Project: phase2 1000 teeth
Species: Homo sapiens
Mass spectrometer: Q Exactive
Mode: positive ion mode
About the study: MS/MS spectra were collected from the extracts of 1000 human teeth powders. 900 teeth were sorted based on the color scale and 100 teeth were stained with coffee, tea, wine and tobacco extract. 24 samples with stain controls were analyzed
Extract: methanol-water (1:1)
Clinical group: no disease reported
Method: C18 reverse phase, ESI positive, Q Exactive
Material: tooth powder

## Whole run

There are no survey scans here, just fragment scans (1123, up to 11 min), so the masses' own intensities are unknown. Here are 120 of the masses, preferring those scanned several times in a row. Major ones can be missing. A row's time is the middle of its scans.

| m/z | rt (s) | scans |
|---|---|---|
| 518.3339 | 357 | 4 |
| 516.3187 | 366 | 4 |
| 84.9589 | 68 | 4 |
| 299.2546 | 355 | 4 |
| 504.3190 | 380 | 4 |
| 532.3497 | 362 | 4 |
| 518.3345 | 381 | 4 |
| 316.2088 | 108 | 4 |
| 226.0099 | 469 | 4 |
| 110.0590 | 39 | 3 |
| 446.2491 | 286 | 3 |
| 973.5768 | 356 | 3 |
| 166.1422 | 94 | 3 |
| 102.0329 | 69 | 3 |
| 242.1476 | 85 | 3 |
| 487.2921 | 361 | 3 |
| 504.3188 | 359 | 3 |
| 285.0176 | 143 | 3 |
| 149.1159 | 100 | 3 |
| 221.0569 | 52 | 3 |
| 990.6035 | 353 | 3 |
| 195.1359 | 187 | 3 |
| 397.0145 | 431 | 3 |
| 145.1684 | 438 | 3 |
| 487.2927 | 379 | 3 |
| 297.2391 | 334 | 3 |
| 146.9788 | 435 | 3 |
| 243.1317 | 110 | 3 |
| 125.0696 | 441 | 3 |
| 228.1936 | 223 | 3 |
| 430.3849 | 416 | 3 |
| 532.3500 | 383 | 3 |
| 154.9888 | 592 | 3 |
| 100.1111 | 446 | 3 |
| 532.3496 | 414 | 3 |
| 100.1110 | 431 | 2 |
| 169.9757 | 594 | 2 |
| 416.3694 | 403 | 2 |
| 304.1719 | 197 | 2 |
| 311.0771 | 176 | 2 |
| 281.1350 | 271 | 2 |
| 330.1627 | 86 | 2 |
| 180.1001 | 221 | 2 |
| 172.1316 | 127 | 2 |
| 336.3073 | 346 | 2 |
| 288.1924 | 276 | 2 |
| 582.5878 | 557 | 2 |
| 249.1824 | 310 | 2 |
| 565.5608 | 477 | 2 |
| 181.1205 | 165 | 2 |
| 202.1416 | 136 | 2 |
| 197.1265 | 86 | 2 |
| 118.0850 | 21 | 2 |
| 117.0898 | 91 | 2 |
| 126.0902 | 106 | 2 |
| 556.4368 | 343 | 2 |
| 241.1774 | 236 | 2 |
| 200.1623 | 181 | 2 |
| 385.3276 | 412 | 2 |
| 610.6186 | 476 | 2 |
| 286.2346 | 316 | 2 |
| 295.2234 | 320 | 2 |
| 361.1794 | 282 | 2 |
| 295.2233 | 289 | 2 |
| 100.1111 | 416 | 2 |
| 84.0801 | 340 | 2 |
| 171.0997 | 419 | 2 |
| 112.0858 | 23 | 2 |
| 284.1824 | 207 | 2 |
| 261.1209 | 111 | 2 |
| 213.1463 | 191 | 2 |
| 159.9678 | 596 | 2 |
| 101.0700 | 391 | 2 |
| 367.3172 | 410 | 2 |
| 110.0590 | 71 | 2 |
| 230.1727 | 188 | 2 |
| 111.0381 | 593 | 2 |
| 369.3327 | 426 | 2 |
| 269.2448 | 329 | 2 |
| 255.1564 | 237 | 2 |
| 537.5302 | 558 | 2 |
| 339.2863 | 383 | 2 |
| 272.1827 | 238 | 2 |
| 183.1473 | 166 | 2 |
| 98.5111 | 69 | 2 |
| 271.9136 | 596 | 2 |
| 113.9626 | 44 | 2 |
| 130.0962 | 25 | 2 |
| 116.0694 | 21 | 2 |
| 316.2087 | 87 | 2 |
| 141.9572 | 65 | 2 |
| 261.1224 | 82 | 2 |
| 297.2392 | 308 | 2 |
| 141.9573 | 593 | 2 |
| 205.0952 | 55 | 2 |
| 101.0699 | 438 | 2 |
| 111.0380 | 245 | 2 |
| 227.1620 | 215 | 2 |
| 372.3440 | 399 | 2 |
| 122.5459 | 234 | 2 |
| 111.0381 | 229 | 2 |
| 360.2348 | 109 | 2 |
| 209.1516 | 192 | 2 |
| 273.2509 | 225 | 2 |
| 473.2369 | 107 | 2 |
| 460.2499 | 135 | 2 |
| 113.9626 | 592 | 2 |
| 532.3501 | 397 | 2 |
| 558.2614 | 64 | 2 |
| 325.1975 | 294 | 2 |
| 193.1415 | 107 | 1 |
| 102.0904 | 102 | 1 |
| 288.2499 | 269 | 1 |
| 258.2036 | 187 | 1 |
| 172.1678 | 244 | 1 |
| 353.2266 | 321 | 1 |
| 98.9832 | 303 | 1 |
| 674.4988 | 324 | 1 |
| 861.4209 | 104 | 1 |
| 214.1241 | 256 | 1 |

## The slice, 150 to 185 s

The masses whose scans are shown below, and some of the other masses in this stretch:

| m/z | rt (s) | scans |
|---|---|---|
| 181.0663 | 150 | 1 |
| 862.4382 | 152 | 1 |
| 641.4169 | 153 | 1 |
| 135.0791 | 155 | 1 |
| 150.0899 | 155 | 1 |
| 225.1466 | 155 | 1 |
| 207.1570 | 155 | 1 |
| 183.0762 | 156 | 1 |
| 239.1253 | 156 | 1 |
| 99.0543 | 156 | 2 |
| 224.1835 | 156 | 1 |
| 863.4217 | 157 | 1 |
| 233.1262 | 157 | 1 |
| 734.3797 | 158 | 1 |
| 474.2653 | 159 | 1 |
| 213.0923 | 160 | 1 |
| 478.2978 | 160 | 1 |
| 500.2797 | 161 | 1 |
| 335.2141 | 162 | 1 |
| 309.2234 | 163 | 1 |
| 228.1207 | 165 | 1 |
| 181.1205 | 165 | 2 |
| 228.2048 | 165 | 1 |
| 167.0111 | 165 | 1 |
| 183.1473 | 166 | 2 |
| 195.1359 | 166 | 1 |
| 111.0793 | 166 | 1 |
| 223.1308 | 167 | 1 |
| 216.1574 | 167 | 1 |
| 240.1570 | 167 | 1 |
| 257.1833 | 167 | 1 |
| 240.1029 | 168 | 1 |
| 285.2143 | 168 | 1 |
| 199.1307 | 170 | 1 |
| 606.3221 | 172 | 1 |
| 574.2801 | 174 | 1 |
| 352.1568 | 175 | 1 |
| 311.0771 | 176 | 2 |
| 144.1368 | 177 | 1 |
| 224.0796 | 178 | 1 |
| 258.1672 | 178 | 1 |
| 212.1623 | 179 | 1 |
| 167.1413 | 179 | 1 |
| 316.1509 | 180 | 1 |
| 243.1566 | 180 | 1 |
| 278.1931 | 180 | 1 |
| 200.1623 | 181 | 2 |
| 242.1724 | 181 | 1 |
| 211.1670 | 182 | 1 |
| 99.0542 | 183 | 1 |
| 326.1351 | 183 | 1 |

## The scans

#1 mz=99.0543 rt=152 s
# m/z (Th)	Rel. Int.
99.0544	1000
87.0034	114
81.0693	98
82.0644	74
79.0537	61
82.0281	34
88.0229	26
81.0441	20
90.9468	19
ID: Ion C4H7N2O+, likely [M+H]+ of C4H6N2O; structure open.

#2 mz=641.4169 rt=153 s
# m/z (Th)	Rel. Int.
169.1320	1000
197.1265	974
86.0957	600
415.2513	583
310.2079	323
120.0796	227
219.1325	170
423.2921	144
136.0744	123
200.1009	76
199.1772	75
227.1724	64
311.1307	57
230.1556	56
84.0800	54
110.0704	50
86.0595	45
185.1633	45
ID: Ion C31H57N6O8+, likely [M+H]+ of C31H56N6O8; structure open. Likely class: Polypeptides.
Peak assignments: 84.0800 = C5H10N+; 86.0595 = C4H8NO+; 86.0957 = C5H12N+; 110.0704 = C5H8N3+; 120.0796 = C8H10N+; 136.0744 = C8H10NO+; 169.1320 = C9H17N2O+; 185.1633 = C10H21N2O+; 197.1265 = C10H17N2O2+; 200.1009 = C8H14N3O3+; 227.1724 = C12H23N2O2+; 415.2513 = C19H35N4O6+

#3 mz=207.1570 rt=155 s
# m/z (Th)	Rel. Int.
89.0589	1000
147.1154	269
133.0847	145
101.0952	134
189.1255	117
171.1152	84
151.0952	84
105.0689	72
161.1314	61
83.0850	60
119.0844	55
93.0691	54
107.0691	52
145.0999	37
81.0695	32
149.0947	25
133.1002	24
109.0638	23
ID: Likely Triethylene glycol monobutyl ether, CCCCOCCOCCOCCO or a close isomer (C10H22O4, [M+H]+). Likely class: Organooxygen compounds.
Ranked candidates for C10H22O4 [M+H]+: Triethylene glycol monobutyl ether, CCCCOCCOCCOCCO: 0.27; not listed: 0.73
Peak assignments: 83.0850 = C6H11+; 89.0589 = C4H9O2+; 93.0691 = C7H9+; 101.0952 = C6H13O+; 105.0689 = C8H9+; 107.0691 = C4H11O3+; 119.0844 = C9H11+; 133.0847 = C6H13O3+ (C4H10O lost); 151.0952 = C6H15O4+ (C4H8 lost)

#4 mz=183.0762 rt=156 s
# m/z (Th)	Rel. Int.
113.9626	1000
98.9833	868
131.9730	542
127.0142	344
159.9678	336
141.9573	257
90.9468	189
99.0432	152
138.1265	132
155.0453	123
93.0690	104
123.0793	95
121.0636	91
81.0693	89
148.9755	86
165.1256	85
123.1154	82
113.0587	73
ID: Tentative composition C6H16O4P+. A better scan would help confirm this. Some main peaks are unassigned, so the spectrum may be mixed.

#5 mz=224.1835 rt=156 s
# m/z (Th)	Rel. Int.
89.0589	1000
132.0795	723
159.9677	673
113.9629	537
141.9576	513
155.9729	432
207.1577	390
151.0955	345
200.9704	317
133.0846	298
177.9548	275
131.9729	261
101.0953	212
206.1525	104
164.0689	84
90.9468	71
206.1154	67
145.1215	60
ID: Comes out with scan 3, and together they fit one molecule, C10H22O4, as [M+H]+ there and [M+NH4]+ here. C10H22O4, seen as [M+NH4]+; assigned to Triethylene glycol monobutyl ether, CCCCOCCOCCOCCO. Some main peaks are unassigned, so the spectrum may be mixed.

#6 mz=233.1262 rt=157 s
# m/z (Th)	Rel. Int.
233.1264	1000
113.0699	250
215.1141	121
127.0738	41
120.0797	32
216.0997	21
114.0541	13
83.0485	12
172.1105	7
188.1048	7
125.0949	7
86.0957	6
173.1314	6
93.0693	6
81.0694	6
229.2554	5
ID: Ion C13H17N2O2+, likely [M+H]+ of C13H16N2O2; structure open.
Peak assignments: 83.0485 = C5H7O+; 113.0699 = C5H9N2O+; 114.0541 = C5H8NO2+; 120.0797 = C8H10N+; 127.0738 = C7H11O2+; 216.0997 = C13H14NO2+ (NH3 lost); 233.1264 = C13H17N2O2+ precursor

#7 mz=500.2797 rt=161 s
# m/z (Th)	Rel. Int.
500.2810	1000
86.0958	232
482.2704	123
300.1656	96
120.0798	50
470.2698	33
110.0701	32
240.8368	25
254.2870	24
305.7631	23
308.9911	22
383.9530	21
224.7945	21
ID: Tentatively CC(C)CC(NC(=O)C(CC(C)C)NC(=O)C(Cc1ccccc1)NC(=O)C(N)CO)C(N)=O or a related isomer (C24H39N5O5, [M+Na]+). Likely class: Polypeptides. A better scan would help confirm this.
Peak assignments: 86.0958 = C5H12N+; 110.0701 = C5H8N3+; 120.0798 = C8H10N+; 300.1656 = C15H23N3NaO2+; 470.2698 = C23H37N5NaO4+ (CH2O lost); 482.2704 = C24H37N5NaO4+ (H2O lost); 500.2810 = C24H39N5NaO5+ precursor

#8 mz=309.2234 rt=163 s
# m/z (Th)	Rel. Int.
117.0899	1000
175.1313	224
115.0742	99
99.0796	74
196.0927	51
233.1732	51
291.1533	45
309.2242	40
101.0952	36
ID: Tentatively PPG (5), CC(O)COC(C)COC(C)COC(C)COC(C)CO or a related isomer (C15H32O6, [M+H]+). Likely class: Organooxygen compounds.
Ranked candidates for C15H32O6 [M+H]+: PPG (5), CC(O)COC(C)COC(C)COC(C)COC(C)CO: 0.20; OCCCOCCCOCCCOCCCOCCCO: 0.10; CC(O)COCC(C)OC(C)COCC(C)OC(C)CO: 0.08; CC(O)COC(C)COCC(C)OCC(C)OCC(C)O: 0.05; CC(O)COCC(C)OCC(C)OCC(C)OCC(C)O (in silico): 0.03; not listed: 0.54
Peak assignments: 99.0796 = C6H11O+; 115.0742 = C6H11O2+; 117.0899 = C6H13O2+; 175.1313 = C9H19O3+; 233.1732 = C12H25O4+ (C3H8O2 lost); 309.2242 = C15H33O6+ precursor

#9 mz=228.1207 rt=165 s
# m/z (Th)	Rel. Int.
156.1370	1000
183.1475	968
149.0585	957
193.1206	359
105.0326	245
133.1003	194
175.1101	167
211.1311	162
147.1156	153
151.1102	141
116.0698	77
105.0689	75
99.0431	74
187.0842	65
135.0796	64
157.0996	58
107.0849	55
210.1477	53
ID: Tentative composition C11H18NO4+. A better scan would help confirm this.
Ranked candidates for C11H14O4 [M+NH4]+: 2-(2-Hydroxyethoxy)ethyl benzoate, O=C(OCCOCCO)c1ccccc1: 0.22; not listed: 0.78
Peak assignments: 99.0431 = C5H7O2+; 105.0326 = C7H5O+; 105.0689 = C8H9+; 107.0849 = C8H11+; 116.0698 = C5H10NO2+; 133.1003 = C10H13+ (CH5NO4 lost); 135.0796 = C9H11O+ (C2H7NO3 lost); 149.0585 = C9H9O2+; 151.1102 = C10H15O+ (CH3NO3 lost); 156.1370 = C9H18NO+ (C2O3 lost)

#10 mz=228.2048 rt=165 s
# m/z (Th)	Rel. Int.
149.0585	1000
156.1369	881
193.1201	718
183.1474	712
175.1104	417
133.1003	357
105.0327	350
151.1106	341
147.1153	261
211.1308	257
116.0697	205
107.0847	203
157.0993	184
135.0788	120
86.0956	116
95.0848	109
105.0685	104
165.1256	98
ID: Tentative composition C12H26N3O+. A better scan would help confirm this.

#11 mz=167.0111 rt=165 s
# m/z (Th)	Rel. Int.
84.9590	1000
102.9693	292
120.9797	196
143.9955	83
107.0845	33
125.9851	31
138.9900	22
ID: Reads as inorganic or metal-containing ion.

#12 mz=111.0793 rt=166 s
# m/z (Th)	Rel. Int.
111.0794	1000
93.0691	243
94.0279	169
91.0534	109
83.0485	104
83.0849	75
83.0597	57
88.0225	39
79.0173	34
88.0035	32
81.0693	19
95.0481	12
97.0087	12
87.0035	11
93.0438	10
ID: Ion C7H11O+, likely [M+H]+ of C7H10O; structure open.

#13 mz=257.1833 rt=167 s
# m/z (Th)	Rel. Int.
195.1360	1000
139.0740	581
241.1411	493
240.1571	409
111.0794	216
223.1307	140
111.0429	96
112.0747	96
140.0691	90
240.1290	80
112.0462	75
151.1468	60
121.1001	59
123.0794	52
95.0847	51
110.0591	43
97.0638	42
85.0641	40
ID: Ion C13H25N2O3+, likely [M+NH4]+ of C13H21NO3; structure open.
Peak assignments: 95.0847 = C7H11+; 97.0638 = C6H9O+; 110.0591 = C6H8NO+; 111.0429 = C6H7O2+; 111.0794 = C7H11O+; 112.0747 = C6H10NO+; 121.1001 = C9H13+; 123.0794 = C8H11O+; 139.0740 = C8H11O2+; 140.0691 = C7H10NO2+; 151.1468 = C11H19+; 195.1360 = C12H19O2+ (CH6N2O lost); 240.1571 = C13H22NO3+ (NH3 lost)

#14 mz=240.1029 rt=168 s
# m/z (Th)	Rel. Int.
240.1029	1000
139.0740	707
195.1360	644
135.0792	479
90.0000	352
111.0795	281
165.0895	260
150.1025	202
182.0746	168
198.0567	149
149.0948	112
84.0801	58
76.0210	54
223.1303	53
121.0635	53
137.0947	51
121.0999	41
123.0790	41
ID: Tentative composition C12H18NO2S+.
Peak assignments: 76.0210 = C2H6NS+; 84.0801 = C5H10N+; 90.0000 = C2H4NOS+; 111.0795 = C7H11O+; 121.0635 = C8H9O+; 121.0999 = C9H13+; 123.0790 = C8H11O+; 135.0792 = C9H11O+; 137.0947 = C9H13O+; 139.0740 = C8H11O2+; 149.0948 = C10H13O+ (C2H5NOS lost); 150.1025 = C10H14O+•; 165.0895 = C10H13O2+ (C2H5NS lost); 182.0746 = C10H14OS+•; 198.0567 = C9H12NO2S+ (C3H6 lost); 240.1029 = C12H18NO2S+ precursor

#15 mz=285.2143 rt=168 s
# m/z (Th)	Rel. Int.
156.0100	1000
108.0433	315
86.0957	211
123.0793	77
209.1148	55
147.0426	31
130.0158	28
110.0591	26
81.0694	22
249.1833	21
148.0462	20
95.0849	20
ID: Tentative composition C15H29N2O3+. This ion alone may not settle the call. Some main peaks are unassigned, so the spectrum may be mixed.

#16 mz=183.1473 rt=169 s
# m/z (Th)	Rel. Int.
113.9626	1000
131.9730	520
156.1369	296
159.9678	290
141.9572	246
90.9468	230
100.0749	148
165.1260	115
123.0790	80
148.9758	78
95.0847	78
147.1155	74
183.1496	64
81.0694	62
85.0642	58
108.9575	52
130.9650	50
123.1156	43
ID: Tentative composition C10H19N2O+. A better scan would help confirm this. Some main peaks are unassigned, so the spectrum may be mixed.

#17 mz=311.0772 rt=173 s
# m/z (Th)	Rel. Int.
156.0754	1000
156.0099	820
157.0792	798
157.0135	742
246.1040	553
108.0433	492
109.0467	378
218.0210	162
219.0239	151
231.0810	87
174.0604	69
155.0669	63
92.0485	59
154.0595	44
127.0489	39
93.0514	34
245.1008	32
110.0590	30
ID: Likely Sulfadimethoxine, COc1cc(NS(=O)(=O)c2ccc(N)cc2)nc(OC)n1 (C12H14N4O4S, [M+H]+). Likely class: Benzene and substituted derivatives.
Ranked candidates for C12H14N4O4S [M+H]+: Sulfadimethoxine, COc1cc(NS(=O)(=O)c2ccc(N)cc2)nc(OC)n1: 0.71; sulphamoprine, COc1cc(OC)nc(NS(=O)(=O)c2ccc(N)cc2)n1: 0.17; Sulfadoxine, COc1ncnc(NS(=O)(=O)c2ccc(N)cc2)c1OC: 0.06; not listed: 0.06
Peak assignments: 92.0485 = C6H6N+ from *c1ccc(N)cc1; 108.0433 = C6H6NO+; 154.0595 = C6H8N3O2+ from *Nc1cc(OC)nc(OC)n1; 156.0099 = C6H6NO2S+ from *S(=O)(=O)c1ccc(N)cc1; 156.0754 = C6H10N3O2+ from *Nc1cc(OC)nc(OC)n1; 218.0210 = C6H8N3O4S+ from *S(=O)(=O)Nc1cc(OC)nc(OC)n1

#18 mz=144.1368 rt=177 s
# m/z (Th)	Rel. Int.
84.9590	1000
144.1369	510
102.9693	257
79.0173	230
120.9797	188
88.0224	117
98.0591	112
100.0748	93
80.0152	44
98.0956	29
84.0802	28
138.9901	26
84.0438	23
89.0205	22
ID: Composition C8H18NO+; not identified further. A better scan would help confirm this. Some main peaks are unassigned, so the spectrum may be mixed.

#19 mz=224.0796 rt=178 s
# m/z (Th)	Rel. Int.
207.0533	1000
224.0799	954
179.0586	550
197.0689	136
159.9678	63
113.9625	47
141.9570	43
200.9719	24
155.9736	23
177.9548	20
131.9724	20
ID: Likely phenazine-1-carboxamide, NC(=O)c1cccc2nc3ccccc3nc12 (C13H9N3O, [M+H]+). Likely class: Diazanaphthalenes.
Ranked candidates for C13H9N3O [M+H]+: phenazine-1-carboxamide, NC(=O)c1cccc2nc3ccccc3nc12: 0.86; not listed: 0.14
Peak assignments: 179.0586 = C12H7N2+ (CH3NO lost); 197.0689 = C12H9N2O+ (HCN lost); 207.0533 = C13H7N2O+ (NH3 lost); 224.0799 = C13H10N3O+ precursor

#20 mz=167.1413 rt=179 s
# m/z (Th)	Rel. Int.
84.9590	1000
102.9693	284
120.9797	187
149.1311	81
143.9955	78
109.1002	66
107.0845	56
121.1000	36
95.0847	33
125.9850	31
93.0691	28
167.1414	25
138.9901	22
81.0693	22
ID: Composition C11H19O+; not identified further. Some main peaks are unassigned, so the spectrum may be mixed.

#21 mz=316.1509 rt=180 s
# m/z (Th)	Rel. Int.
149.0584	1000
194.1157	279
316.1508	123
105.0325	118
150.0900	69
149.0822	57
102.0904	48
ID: Composition C18H22NO4+; not identified further. Likely class: Benzene and substituted derivatives.
Peak assignments: 102.0904 = C5H12NO+; 105.0325 = C7H5O+; 149.0584 = C9H9O2+; 150.0900 = C9H12NO+; 194.1157 = C11H16NO2+; 316.1508 = C18H22NO4+ precursor

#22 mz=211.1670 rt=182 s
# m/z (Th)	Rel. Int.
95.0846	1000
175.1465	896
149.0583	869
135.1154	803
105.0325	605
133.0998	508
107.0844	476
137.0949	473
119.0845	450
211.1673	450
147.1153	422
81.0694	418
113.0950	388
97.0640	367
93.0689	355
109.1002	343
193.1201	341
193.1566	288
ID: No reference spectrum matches. No formula scored well. Mass differences fit H2O to 193.1566, 2 H2O to 175.1465. Fragments with one fitting formula: 137.0949 C9H13O+, 135.1154 C10H15+, 113.0950 C7H13O+, 109.1002 C8H13+, 107.0844 C8H11+, 97.0640 C6H9O+, 95.0846 C7H11+, 93.0689 C7H9+, 81.0694 C6H9+.

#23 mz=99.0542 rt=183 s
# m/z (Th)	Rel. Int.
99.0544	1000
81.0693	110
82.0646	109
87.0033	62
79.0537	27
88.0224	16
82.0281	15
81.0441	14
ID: Ion C4H7N2O+, likely [M+H]+ of C4H6N2O; structure open.

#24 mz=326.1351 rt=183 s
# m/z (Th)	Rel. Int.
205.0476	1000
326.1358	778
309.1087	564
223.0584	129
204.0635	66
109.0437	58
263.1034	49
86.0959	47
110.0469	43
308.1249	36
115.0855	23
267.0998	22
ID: Composition C19H20NO4+; not identified further.
Peak assignments: 86.0959 = C5H12N+; 204.0635 = C11H10NO3+; 205.0476 = C11H9O4+; 263.1034 = C18H15O2+ (CH5NO2 lost); 309.1087 = C19H17O4+ (NH3 lost); 326.1358 = C19H20NO4+ precursor

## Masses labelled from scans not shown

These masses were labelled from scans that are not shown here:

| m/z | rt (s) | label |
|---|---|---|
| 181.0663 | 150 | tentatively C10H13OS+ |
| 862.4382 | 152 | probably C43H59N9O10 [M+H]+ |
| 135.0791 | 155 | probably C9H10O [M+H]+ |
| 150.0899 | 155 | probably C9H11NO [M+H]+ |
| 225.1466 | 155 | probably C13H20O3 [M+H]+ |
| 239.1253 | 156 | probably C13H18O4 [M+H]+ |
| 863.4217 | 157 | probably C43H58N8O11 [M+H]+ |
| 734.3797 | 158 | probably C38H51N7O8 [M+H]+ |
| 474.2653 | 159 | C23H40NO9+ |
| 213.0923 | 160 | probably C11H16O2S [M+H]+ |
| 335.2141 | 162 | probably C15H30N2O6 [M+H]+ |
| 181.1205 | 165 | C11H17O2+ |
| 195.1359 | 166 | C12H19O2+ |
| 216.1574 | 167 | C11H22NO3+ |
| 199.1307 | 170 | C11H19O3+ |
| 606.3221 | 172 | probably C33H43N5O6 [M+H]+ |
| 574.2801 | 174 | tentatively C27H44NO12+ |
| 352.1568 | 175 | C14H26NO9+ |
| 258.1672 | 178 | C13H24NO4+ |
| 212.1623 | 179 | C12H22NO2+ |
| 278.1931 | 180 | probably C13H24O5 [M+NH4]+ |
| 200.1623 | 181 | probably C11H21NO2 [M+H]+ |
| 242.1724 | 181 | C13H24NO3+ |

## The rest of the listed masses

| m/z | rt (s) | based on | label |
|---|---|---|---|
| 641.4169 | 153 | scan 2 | probably C31H56N6O8 [M+H]+ |
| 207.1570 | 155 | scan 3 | likely Triethylene glycol monobutyl ether or an isomer, C10H22O4 [M+H]+, usually a lab contaminant |
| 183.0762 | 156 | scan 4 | tentatively C6H16O4P+ (the spectrum may be mixed) |
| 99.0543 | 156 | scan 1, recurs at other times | probably C4H6N2O [M+H]+ (perhaps background, or a peak's tail) |
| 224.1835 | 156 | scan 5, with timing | probably [M+NH4]+ of the molecule that gives 207.1570 (likely Triethylene glycol monobutyl ether or an isomer), usually a lab contaminant |
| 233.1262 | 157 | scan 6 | probably C13H16N2O2 [M+H]+ |
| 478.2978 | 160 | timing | probably [M+H]+ of the molecule that gives 500.2797 (C24H39N5O5) |
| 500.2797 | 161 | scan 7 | tentatively CC(C)CC(NC(=O)C(CC(C)C)NC(=O)C(Cc1ccccc1)NC(=O)C(N)CO)C(N)=O or an isomer, C24H39N5O5 [M+Na]+ |
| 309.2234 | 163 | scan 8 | tentatively PPG (5) or an isomer, C15H32O6 [M+H]+, usually a lab contaminant |
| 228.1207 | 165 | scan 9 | tentatively C11H18NO4+ |
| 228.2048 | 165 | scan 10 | tentatively C12H26N3O+ |
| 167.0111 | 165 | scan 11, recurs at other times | probably an inorganic or metal-containing ion (perhaps background, or a peak's tail) |
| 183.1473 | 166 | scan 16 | tentatively C10H19N2O+ (the spectrum may be mixed) |
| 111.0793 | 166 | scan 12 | probably C7H10O [M+H]+ |
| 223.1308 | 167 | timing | probably [M+H-NH3]+ of the molecule that gives 257.1833 (C13H21NO3) |
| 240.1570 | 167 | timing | probably [M+H]+ of the molecule that gives 257.1833 (C13H21NO3) |
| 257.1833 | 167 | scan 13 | probably C13H21NO3 [M+NH4]+ |
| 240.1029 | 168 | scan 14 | tentatively C12H18NO2S+ |
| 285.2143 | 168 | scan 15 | tentatively C15H29N2O3+ (the spectrum may be mixed) |
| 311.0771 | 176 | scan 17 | likely Sulfadimethoxine, C12H14N4O4S [M+H]+, often an added standard |
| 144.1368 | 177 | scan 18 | probably C8H18NO+ (the spectrum may be mixed) |
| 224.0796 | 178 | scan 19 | likely phenazine-1-carboxamide, C13H9N3O [M+H]+ |
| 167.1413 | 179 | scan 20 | probably C11H19O+ (the spectrum may be mixed) |
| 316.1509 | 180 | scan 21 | C18H22NO4+ |
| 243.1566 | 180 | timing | probably [M+H-H2O]+ of the molecule that gives 278.1931 (C13H24O5) |
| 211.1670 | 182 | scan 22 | unassigned |
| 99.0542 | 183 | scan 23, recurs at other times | probably C4H6N2O [M+H]+ (perhaps background, or a peak's tail) |
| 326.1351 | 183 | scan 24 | C19H20NO4+ |

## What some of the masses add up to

- At 155 s, 2 masses probably come from one molecule, likely Triethylene glycol monobutyl ether or an isomer (C10H22O4), usually a lab contaminant: 207.1570 [M+H]+ and 224.1835 [M+NH4]+.
- At 161 s, 2 masses probably come from one molecule, tentatively CC(C)CC(NC(=O)C(CC(C)C)NC(=O)C(Cc1ccccc1)NC(=O)C(N)CO)C(N)=O or an isomer (C24H39N5O5): 500.2797 [M+Na]+ and 478.2978 [M+H]+.
- At 167 s, 3 masses probably come from one molecule, C13H21NO3: 257.1833 [M+NH4]+, 240.1570 [M+H]+ and 223.1308 [M+H-NH3]+.
- At 180 s, 2 masses probably come from one molecule, C13H24O5: 278.1931 [M+NH4]+ and 243.1566 [M+H-H2O]+.